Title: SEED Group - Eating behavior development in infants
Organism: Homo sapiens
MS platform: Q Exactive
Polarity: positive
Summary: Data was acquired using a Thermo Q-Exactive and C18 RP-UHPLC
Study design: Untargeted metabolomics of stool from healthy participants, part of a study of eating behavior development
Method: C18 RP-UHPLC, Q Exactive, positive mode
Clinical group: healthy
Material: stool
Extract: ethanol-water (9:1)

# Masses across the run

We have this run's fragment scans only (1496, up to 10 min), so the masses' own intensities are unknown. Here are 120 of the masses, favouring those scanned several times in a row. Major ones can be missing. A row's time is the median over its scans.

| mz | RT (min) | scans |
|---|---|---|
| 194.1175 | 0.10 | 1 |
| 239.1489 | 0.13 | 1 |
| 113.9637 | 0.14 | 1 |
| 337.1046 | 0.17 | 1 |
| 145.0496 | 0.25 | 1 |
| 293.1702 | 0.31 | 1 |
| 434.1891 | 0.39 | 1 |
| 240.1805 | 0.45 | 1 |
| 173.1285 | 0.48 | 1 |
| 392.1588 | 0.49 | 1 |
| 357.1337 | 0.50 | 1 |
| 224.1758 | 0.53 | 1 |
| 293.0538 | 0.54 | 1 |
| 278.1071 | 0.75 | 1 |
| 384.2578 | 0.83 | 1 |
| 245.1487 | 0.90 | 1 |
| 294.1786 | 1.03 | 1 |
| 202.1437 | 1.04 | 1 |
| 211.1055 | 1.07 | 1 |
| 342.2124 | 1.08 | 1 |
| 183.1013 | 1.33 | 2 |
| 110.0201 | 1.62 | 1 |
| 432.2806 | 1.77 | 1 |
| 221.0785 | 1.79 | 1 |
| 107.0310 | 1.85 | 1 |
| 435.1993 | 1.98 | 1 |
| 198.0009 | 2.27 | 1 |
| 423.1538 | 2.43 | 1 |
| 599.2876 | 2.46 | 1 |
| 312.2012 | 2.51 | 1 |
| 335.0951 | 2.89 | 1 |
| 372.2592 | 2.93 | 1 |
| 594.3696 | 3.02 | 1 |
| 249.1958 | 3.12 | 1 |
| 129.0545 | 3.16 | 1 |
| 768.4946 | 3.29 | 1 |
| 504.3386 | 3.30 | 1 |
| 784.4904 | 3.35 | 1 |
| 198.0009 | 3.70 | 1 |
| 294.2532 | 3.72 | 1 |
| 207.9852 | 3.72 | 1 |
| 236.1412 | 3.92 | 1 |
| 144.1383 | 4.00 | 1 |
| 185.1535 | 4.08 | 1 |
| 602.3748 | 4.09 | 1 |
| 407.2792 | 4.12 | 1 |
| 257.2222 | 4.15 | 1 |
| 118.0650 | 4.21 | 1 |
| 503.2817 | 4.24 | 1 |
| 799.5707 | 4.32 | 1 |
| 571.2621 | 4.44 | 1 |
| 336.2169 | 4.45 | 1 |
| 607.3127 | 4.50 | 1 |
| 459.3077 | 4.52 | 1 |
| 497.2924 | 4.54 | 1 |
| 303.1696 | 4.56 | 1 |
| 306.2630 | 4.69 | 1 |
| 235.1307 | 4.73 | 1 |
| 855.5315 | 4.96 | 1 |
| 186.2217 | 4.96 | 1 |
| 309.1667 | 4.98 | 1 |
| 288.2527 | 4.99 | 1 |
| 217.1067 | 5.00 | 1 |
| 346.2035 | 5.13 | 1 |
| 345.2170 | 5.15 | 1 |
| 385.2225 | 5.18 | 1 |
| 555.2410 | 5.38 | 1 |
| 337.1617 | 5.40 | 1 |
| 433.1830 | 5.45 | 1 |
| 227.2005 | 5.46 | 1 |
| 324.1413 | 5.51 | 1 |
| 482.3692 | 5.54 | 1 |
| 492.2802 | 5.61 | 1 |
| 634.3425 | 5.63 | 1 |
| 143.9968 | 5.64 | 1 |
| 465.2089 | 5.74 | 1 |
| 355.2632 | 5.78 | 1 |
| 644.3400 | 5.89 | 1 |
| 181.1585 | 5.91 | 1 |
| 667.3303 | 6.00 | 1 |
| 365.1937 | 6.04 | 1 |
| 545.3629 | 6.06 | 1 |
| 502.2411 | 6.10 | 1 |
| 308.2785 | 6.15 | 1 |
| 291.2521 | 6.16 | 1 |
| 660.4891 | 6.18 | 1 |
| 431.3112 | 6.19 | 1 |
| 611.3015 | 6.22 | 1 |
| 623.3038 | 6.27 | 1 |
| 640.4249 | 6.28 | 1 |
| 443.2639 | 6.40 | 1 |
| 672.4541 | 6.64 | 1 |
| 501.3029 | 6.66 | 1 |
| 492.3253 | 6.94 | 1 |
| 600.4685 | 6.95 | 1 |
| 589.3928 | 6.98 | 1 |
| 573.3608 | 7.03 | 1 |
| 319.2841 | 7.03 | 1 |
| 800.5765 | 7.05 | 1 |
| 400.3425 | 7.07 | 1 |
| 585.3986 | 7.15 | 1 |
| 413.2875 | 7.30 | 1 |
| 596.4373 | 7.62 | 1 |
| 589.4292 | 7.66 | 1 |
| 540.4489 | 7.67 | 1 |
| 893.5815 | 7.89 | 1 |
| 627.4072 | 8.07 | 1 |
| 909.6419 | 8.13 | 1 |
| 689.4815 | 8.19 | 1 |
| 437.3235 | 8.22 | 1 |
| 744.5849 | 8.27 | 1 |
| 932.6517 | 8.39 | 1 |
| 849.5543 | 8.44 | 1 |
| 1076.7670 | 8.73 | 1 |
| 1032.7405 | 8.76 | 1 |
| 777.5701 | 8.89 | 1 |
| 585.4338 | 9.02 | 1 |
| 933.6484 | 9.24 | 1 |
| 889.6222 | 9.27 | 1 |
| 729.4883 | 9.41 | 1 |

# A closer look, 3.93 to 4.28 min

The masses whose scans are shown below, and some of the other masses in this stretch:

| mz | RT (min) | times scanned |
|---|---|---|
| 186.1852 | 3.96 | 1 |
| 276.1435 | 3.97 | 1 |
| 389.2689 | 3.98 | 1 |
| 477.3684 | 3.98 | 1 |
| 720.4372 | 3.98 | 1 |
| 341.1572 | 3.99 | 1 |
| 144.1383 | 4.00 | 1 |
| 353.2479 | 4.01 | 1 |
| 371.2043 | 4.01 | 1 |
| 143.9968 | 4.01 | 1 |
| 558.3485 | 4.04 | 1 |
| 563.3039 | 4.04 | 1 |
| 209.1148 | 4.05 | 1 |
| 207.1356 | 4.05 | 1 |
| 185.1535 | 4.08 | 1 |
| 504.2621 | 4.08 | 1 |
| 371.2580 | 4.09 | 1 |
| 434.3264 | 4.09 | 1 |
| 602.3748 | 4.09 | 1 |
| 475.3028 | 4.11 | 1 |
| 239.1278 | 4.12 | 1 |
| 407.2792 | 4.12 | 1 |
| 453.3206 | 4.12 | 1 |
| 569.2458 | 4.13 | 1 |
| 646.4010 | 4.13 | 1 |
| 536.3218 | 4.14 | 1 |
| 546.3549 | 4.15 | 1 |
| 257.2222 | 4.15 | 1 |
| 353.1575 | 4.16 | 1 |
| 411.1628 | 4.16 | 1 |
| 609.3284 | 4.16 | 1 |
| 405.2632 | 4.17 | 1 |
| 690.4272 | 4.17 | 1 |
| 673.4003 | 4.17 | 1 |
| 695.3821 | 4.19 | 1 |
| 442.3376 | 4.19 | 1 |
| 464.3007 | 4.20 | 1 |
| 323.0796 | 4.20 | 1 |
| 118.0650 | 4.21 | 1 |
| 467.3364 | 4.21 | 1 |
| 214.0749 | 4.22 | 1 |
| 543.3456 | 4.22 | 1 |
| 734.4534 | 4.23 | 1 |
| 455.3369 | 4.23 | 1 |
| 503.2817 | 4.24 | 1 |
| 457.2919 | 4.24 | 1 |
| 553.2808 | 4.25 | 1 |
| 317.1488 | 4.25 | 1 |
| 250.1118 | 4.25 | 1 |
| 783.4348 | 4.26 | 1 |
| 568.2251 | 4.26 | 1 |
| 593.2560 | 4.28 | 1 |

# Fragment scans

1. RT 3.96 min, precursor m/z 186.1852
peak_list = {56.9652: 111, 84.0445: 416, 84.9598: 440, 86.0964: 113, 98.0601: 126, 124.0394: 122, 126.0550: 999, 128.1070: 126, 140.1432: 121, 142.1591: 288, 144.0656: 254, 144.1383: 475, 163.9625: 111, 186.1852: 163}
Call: Mass differences fit C3H6 to 144.1383, C2H6O to 140.1432. Tentative composition C11H24NO+.

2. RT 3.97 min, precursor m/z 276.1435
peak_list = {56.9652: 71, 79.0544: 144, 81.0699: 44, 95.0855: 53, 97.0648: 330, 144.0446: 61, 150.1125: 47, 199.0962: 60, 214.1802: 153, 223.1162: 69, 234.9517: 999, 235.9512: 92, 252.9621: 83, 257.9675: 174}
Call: The ion is C12H22NO6+. A better scan would help confirm this. Much of the strong signal is not assigned to this ion.

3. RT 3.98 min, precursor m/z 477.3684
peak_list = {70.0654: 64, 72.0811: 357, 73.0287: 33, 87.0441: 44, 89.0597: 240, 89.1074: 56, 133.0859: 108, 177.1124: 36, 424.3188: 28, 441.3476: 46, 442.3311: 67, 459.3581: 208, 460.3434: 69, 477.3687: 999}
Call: Mass differences fit NH3 to 460.3434, H2O to 459.3581, H2O + NH3 to 442.3311, 2 H2O to 441.3476. C28H49N2O4+; most likely C28H48N2O4 as [M+H]+. No structure assigned. Estimated probability 0.90. Class: Steroids and steroid derivatives.
Possible structures for C28H48N2O4 [M+H]+ (probability): 9% CC(CCC(=O)NCCCCN)C1CCC2C3C(O)CC4CC(O)CCC4(C)C3CC(=O)C12C (in silico); 4% CC(CCC(=O)NCCCCN)C1CCC2C3C(=O)C(O)C4CC(O)CCC4(C)C3CCC12C (in silico); 87% something else

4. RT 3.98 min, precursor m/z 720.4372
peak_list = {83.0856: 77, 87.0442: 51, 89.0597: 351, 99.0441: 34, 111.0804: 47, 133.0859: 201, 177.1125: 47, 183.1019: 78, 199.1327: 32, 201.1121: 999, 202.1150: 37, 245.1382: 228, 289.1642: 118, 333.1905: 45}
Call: Fragment formulas: 245.1382 C12H21O5+, 201.1121 C10H17O4+, 89.0597 C4H9O2+. C32H66NO16+; most likely C32H62O16 as [M+NH4]+. No structure assigned. Estimated probability 0.90.
Possible structures for C32H62O16 [M+NH4]+ (probability): 8% O=C(CCCCCCC(=O)OCCOCCOCCOCCOCCOCCO)OCCOCCOCCOCCOCCOCCO (in silico); 8% O=C(O)CCCCCCC(=O)OCCOCCOCCOCCOCCOCCOCCOCCOCCOCCOCCOCCO (in silico); 84% something else

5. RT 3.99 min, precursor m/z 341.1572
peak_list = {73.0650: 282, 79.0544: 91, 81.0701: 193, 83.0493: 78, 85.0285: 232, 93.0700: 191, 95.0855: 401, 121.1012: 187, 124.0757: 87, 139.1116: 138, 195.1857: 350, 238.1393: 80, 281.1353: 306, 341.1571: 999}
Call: Mass differences fit C2H4O2 to 281.1353. Small ions: 95.0855 C7H11+, 93.0700 C7H9+, 85.0285 C4H5O2+, 81.0701 C6H9+, 73.0650 C4H9O+.

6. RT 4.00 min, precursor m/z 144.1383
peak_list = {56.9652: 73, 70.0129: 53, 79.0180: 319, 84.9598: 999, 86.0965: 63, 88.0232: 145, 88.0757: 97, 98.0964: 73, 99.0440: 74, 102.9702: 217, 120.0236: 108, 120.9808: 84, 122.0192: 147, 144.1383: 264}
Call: Tentative composition C8H18NO+. Much of the strong signal is not assigned to this ion.

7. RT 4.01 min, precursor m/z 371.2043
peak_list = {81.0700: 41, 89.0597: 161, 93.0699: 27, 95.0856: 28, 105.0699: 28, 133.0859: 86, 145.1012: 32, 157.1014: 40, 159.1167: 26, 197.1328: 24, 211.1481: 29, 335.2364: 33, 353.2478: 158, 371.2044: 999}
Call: Small ions: 157.1014 C12H13+, 145.1012 C11H13+, 95.0856 C7H11+, 89.0597 C4H9O2+, 81.0700 C6H9+. Commonly read as 89.0597 (polyethylene glycol unit), though other structures fit.

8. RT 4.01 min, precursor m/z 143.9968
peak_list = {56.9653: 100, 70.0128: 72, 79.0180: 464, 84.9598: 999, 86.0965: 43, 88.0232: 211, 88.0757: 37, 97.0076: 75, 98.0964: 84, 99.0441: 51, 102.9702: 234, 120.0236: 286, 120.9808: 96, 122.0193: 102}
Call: Small ions: 79.0180 C5H3O+.

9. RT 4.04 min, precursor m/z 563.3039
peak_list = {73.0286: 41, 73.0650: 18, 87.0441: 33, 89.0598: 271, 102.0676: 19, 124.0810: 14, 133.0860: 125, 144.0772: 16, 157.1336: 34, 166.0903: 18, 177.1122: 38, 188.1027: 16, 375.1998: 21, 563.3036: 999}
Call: C25H48NaO12+; most likely C25H48O12 as [M+Na]+. No structure assigned. This ion alone may not settle the call. Estimated probability 0.87.

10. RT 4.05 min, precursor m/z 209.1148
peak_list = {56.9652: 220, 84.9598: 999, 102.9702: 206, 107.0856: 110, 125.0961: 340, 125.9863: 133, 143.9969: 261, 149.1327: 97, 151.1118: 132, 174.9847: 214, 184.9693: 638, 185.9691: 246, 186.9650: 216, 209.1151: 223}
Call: Tentative composition C10H18NaO3+. Much of the strong signal is not assigned to this ion.

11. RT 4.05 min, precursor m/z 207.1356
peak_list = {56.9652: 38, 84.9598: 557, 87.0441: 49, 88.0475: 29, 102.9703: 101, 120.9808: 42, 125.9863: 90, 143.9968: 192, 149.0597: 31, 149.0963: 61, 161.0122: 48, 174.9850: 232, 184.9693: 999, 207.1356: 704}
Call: The ion is C11H20NaO2+. This ion alone may not settle the call. Much of the strong signal is not assigned to this ion.

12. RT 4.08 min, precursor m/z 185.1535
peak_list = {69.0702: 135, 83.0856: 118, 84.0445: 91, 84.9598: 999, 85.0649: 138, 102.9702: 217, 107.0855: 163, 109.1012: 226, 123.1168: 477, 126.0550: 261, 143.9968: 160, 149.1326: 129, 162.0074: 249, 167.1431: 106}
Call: Mass differences fit H2O to 167.1431, 2 H2O to 149.1326. C11H21O2+; most likely C11H20O2 as [M+H]+. No structure assigned. Much of the strong signal is not assigned to this ion.

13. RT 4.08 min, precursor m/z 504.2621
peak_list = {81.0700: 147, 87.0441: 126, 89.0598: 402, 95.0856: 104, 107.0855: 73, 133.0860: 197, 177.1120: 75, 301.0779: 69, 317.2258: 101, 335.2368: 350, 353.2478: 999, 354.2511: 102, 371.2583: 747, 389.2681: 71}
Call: C24H42NO8S+; most likely C24H38O8S as [M+NH4]+. No structure assigned.

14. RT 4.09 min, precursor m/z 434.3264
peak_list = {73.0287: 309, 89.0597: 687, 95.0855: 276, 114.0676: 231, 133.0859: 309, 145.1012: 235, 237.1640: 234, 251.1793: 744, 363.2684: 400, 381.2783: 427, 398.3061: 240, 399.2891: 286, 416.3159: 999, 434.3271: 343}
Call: Mass differences fit H2O to 416.3159, H2O + NH3 to 399.2891, 2 H2O to 398.3061. The ion is C26H44NO4+. A better scan would help confirm this. Estimated probability 0.95.

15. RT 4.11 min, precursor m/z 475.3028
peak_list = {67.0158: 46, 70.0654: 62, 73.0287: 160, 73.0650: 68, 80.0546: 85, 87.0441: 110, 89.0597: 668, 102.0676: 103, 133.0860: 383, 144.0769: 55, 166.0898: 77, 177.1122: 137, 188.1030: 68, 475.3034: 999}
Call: C23H43N2O8+; most likely C23H42N2O8 as [M+H]+. No structure assigned. A better scan would help confirm this. Estimated probability 0.70.

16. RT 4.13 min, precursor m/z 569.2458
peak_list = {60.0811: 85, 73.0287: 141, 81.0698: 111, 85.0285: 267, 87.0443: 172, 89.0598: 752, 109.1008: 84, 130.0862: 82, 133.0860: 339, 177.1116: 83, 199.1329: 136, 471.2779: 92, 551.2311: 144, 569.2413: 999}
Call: Small ions: 89.0598 C4H9O2+, 87.0443 C4H7O2+, 85.0285 C4H5O2+, 81.0698 C6H9+, 73.0287 C3H5O2+. Commonly read as 89.0598 (polyethylene glycol unit), 85.0285 (the acylcarnitine marker), though other structures fit.

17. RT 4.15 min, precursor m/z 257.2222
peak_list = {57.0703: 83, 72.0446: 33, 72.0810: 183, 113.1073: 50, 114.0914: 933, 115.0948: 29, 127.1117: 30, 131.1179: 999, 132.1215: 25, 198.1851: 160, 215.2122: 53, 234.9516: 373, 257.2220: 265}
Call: Assigned product ions: 215.2122 C12H27N2O+, 198.1851 C12H24NO+, 131.1179 C6H15N2O+, 114.0914 C6H12NO+, 72.0810 C4H10N+, 57.0703 C4H9+. C14H29N2O2+; most likely C14H28N2O2 as [M+H]+. No structure assigned. Estimated probability 0.98.
Possible structures for C14H28N2O2 [M+H]+ (probability): 17% CCCCCCCC(=O)NCCCCNC(C)=O (in silico); 83% something else

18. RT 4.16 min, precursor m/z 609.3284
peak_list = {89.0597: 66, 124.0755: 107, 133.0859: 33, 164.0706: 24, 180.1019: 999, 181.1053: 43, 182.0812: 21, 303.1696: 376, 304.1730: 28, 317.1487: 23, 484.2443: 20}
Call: Tentative composition C33H45N4O7+. Estimated probability 0.87. Class: Tetrapyrroles and derivatives.

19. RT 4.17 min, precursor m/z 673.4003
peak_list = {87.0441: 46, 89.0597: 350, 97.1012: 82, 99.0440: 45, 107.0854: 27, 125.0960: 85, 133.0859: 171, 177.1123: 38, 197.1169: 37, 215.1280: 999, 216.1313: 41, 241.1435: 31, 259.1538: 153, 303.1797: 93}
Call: The ion is C31H61O15+. Estimated probability 0.97.

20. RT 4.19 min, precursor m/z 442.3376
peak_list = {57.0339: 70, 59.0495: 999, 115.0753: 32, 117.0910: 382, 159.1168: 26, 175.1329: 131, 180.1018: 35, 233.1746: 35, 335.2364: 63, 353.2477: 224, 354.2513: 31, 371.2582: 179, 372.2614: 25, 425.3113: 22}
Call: [M+NH4]+ of C21H44O8; best candidate, uncertain: PPG (7), CC(O)COC(C)COC(C)COC(C)COC(C)COC(C)COC(C)CO. This ion alone may not settle the call. Estimated probability 0.56.

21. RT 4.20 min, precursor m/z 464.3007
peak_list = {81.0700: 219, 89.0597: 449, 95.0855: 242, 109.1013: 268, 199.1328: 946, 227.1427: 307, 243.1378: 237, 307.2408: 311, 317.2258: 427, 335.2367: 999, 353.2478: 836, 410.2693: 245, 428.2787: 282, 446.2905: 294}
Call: The ion is C26H42NO6+. Estimated probability 0.99. Class: Steroids and steroid derivatives.

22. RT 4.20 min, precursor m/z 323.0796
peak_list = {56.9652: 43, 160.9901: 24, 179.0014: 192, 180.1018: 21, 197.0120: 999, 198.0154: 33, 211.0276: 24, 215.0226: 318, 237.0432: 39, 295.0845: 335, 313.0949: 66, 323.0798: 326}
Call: Reads as metal adduct ion. Estimated probability 0.71.

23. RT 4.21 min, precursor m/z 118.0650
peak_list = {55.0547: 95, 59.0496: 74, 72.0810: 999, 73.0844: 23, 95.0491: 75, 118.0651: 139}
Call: The ion is C8H8N+. A better scan would help confirm this. Much of the strong signal is not assigned to this ion.

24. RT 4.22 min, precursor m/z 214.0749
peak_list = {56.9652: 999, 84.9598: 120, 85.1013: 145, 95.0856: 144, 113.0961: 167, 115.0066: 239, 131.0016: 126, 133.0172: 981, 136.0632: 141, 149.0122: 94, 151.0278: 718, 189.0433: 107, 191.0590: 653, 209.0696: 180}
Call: Likely calcium adduct ion: CaC8H16NO3+. Estimated probability 0.81.

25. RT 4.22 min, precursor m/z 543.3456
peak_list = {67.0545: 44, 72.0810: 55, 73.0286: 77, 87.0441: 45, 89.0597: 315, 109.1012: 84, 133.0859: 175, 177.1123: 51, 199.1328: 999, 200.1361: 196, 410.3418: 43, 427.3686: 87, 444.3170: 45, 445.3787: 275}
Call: Small ions: 109.1012 C8H13+, 89.0597 C4H9O2+, 73.0286 C3H5O2+, 72.0810 C4H10N+. Commonly read as 89.0597 (polyethylene glycol unit), though other structures fit. Tentative formulas, best first: C28H51N2O6S+, score 0.47.

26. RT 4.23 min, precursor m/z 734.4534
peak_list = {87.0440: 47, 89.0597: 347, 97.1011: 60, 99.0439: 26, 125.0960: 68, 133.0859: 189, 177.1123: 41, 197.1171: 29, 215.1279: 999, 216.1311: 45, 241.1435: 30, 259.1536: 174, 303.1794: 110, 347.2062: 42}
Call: Assigned ions: 303.1794 C15H27O6+, 259.1536 C13H23O5+, 215.1279 C11H19O4+, 89.0597 C4H9O2+. C33H68NO16+; most likely C33H64O16 as [M+NH4]+. No structure assigned. Estimated probability 0.86.

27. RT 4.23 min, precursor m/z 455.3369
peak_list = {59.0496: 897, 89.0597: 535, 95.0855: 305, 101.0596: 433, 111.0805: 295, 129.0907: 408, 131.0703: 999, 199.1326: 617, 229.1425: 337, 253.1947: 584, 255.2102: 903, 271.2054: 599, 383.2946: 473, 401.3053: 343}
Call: Mass differences fit 3 H2O to 401.3053. Small ions: 131.0703 C6H11O3+, 129.0907 C7H13O2+, 101.0596 C5H9O2+, 89.0597 C4H9O2+, 59.0496 C3H7O+. Commonly read as 89.0597 (polyethylene glycol unit), though other structures fit. Tentative formulas, best first: C26H47O6+, score 0.49.

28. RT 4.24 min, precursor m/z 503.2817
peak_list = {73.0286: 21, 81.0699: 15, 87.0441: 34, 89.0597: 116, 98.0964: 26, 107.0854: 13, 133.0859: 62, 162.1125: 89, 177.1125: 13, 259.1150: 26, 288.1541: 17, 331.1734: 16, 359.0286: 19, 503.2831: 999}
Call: C23H44NaO10+; most likely C23H44O10 as [M+Na]+. No structure assigned. This ion alone may not settle the call. Estimated probability 0.74.

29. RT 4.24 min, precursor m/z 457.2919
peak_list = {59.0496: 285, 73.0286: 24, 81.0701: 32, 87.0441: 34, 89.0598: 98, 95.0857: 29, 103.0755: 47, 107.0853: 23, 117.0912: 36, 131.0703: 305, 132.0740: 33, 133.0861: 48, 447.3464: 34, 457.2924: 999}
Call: Small ions: 131.0703 C6H11O3+, 117.0912 C6H13O2+, 103.0755 C5H11O2+, 89.0598 C4H9O2+, 59.0496 C3H7O+. Commonly read as 89.0598 (polyethylene glycol unit), though other structures fit. Tentative formulas, best first: C21H46O8P+, score 0.15.

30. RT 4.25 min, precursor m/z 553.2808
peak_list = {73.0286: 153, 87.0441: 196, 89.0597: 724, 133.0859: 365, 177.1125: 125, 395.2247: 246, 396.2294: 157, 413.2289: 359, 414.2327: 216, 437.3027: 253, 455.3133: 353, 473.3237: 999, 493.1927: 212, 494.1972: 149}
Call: Mass differences fit SO3 to 473.3237. Tentative composition C27H46NaO8S+. Estimated probability 0.72.

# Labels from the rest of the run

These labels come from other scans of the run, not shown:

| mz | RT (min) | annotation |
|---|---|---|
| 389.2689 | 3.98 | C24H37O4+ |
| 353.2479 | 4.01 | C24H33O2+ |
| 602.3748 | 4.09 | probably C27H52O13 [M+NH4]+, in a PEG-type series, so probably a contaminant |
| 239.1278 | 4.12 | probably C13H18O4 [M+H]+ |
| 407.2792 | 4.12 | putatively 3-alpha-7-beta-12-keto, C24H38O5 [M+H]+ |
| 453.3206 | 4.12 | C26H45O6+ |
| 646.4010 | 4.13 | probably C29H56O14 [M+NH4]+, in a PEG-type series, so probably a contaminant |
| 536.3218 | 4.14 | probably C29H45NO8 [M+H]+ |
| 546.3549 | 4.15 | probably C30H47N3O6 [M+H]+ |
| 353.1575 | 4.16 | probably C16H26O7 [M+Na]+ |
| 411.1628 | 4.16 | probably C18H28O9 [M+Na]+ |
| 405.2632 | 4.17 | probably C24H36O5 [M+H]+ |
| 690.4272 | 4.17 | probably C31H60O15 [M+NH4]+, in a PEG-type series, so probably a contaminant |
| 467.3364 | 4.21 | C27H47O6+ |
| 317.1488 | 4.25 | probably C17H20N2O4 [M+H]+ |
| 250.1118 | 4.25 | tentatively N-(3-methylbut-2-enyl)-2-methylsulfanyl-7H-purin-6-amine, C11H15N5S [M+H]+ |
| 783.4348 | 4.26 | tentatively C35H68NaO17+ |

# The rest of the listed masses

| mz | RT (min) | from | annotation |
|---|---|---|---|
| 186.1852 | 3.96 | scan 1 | tentatively C11H24NO+ |
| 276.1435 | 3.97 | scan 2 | probably C12H22NO6+ (the spectrum may be mixed) |
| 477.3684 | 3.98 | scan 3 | probably C28H48N2O4 [M+H]+ |
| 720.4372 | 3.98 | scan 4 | probably C32H62O16 [M+NH4]+ |
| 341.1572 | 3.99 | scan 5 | unlabelled |
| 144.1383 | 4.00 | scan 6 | tentatively C8H18NO+ (the spectrum may be mixed) |
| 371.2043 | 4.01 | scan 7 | unlabelled |
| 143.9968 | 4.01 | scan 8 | unlabelled |
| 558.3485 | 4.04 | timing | probably [M+NH4]+ of the molecule that gives 563.3039 (C25H48O12) |
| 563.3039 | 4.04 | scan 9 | probably C25H48O12 [M+Na]+ |
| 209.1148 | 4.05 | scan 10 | tentatively C10H18NaO3+ (the spectrum may be mixed) |
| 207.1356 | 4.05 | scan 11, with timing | probably [M+Na]+ of the molecule that gives 185.1535 (C11H20O2) |
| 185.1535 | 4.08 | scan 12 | probably C11H20O2 [M+H]+ (the spectrum may be mixed) |
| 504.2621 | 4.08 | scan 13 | probably C24H38O8S [M+NH4]+ |
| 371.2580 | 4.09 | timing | probably [M+H-2H2O]+ of the molecule that gives 407.2792 (putatively 3-alpha-7-beta-12-keto) |
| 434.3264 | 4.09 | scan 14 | probably C26H44NO4+ |
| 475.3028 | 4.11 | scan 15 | probably C23H42N2O8 [M+H]+ |
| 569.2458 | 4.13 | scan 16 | unlabelled |
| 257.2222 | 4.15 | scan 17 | probably C14H28N2O2 [M+H]+ |
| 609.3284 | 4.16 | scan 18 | tentatively C33H45N4O7+ |
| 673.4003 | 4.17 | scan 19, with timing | probably [M+H]+ of the molecule that gives 690.4272 (C31H60O15), in a PEG-type series, so probably a contaminant |
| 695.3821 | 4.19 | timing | probably [M+Na]+ of the molecule that gives 690.4272 (C31H60O15), in a PEG-type series, so probably a contaminant |
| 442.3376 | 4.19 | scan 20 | tentatively PPG (7), C21H44O8 [M+NH4]+, usually a lab contaminant |
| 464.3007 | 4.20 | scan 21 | C26H42NO6+ |
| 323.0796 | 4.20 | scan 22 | probably a metal adduct ion |
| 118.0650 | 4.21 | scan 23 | probably C8H8N+ (the spectrum may be mixed) |
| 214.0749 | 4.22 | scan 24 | probably a calcium adduct ion |
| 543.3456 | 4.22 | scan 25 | unlabelled |
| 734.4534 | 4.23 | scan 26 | probably C33H64O16 [M+NH4]+, in a PEG-type series, so probably a contaminant |
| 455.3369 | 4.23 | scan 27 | unlabelled |
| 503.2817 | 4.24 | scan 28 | probably C23H44O10 [M+Na]+ |
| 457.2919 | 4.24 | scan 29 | unlabelled |
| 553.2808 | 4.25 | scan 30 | tentatively C27H46NaO8S+ |
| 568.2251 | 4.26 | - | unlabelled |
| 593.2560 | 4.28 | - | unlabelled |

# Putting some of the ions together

- At 4.04 min, 2 masses probably come from one molecule, C25H48O12: 563.3039 [M+Na]+ and 558.3485 [M+NH4]+.
- At 4.08 min, 2 masses probably come from one molecule, C11H20O2: 185.1535 [M+H]+ and 207.1356 [M+Na]+.
- At 4.12 min, 2 masses probably come from one molecule, putatively 3-alpha-7-beta-12-keto (C24H38O5): 407.2792 [M+H]+ and 371.2580 [M+H-2H2O]+.
- At 4.17 min, 3 masses probably come from one molecule, C31H60O15, in a PEG-type series, so probably a contaminant: 690.4272 [M+NH4]+, 673.4003 [M+H]+ and 695.3821 [M+Na]+.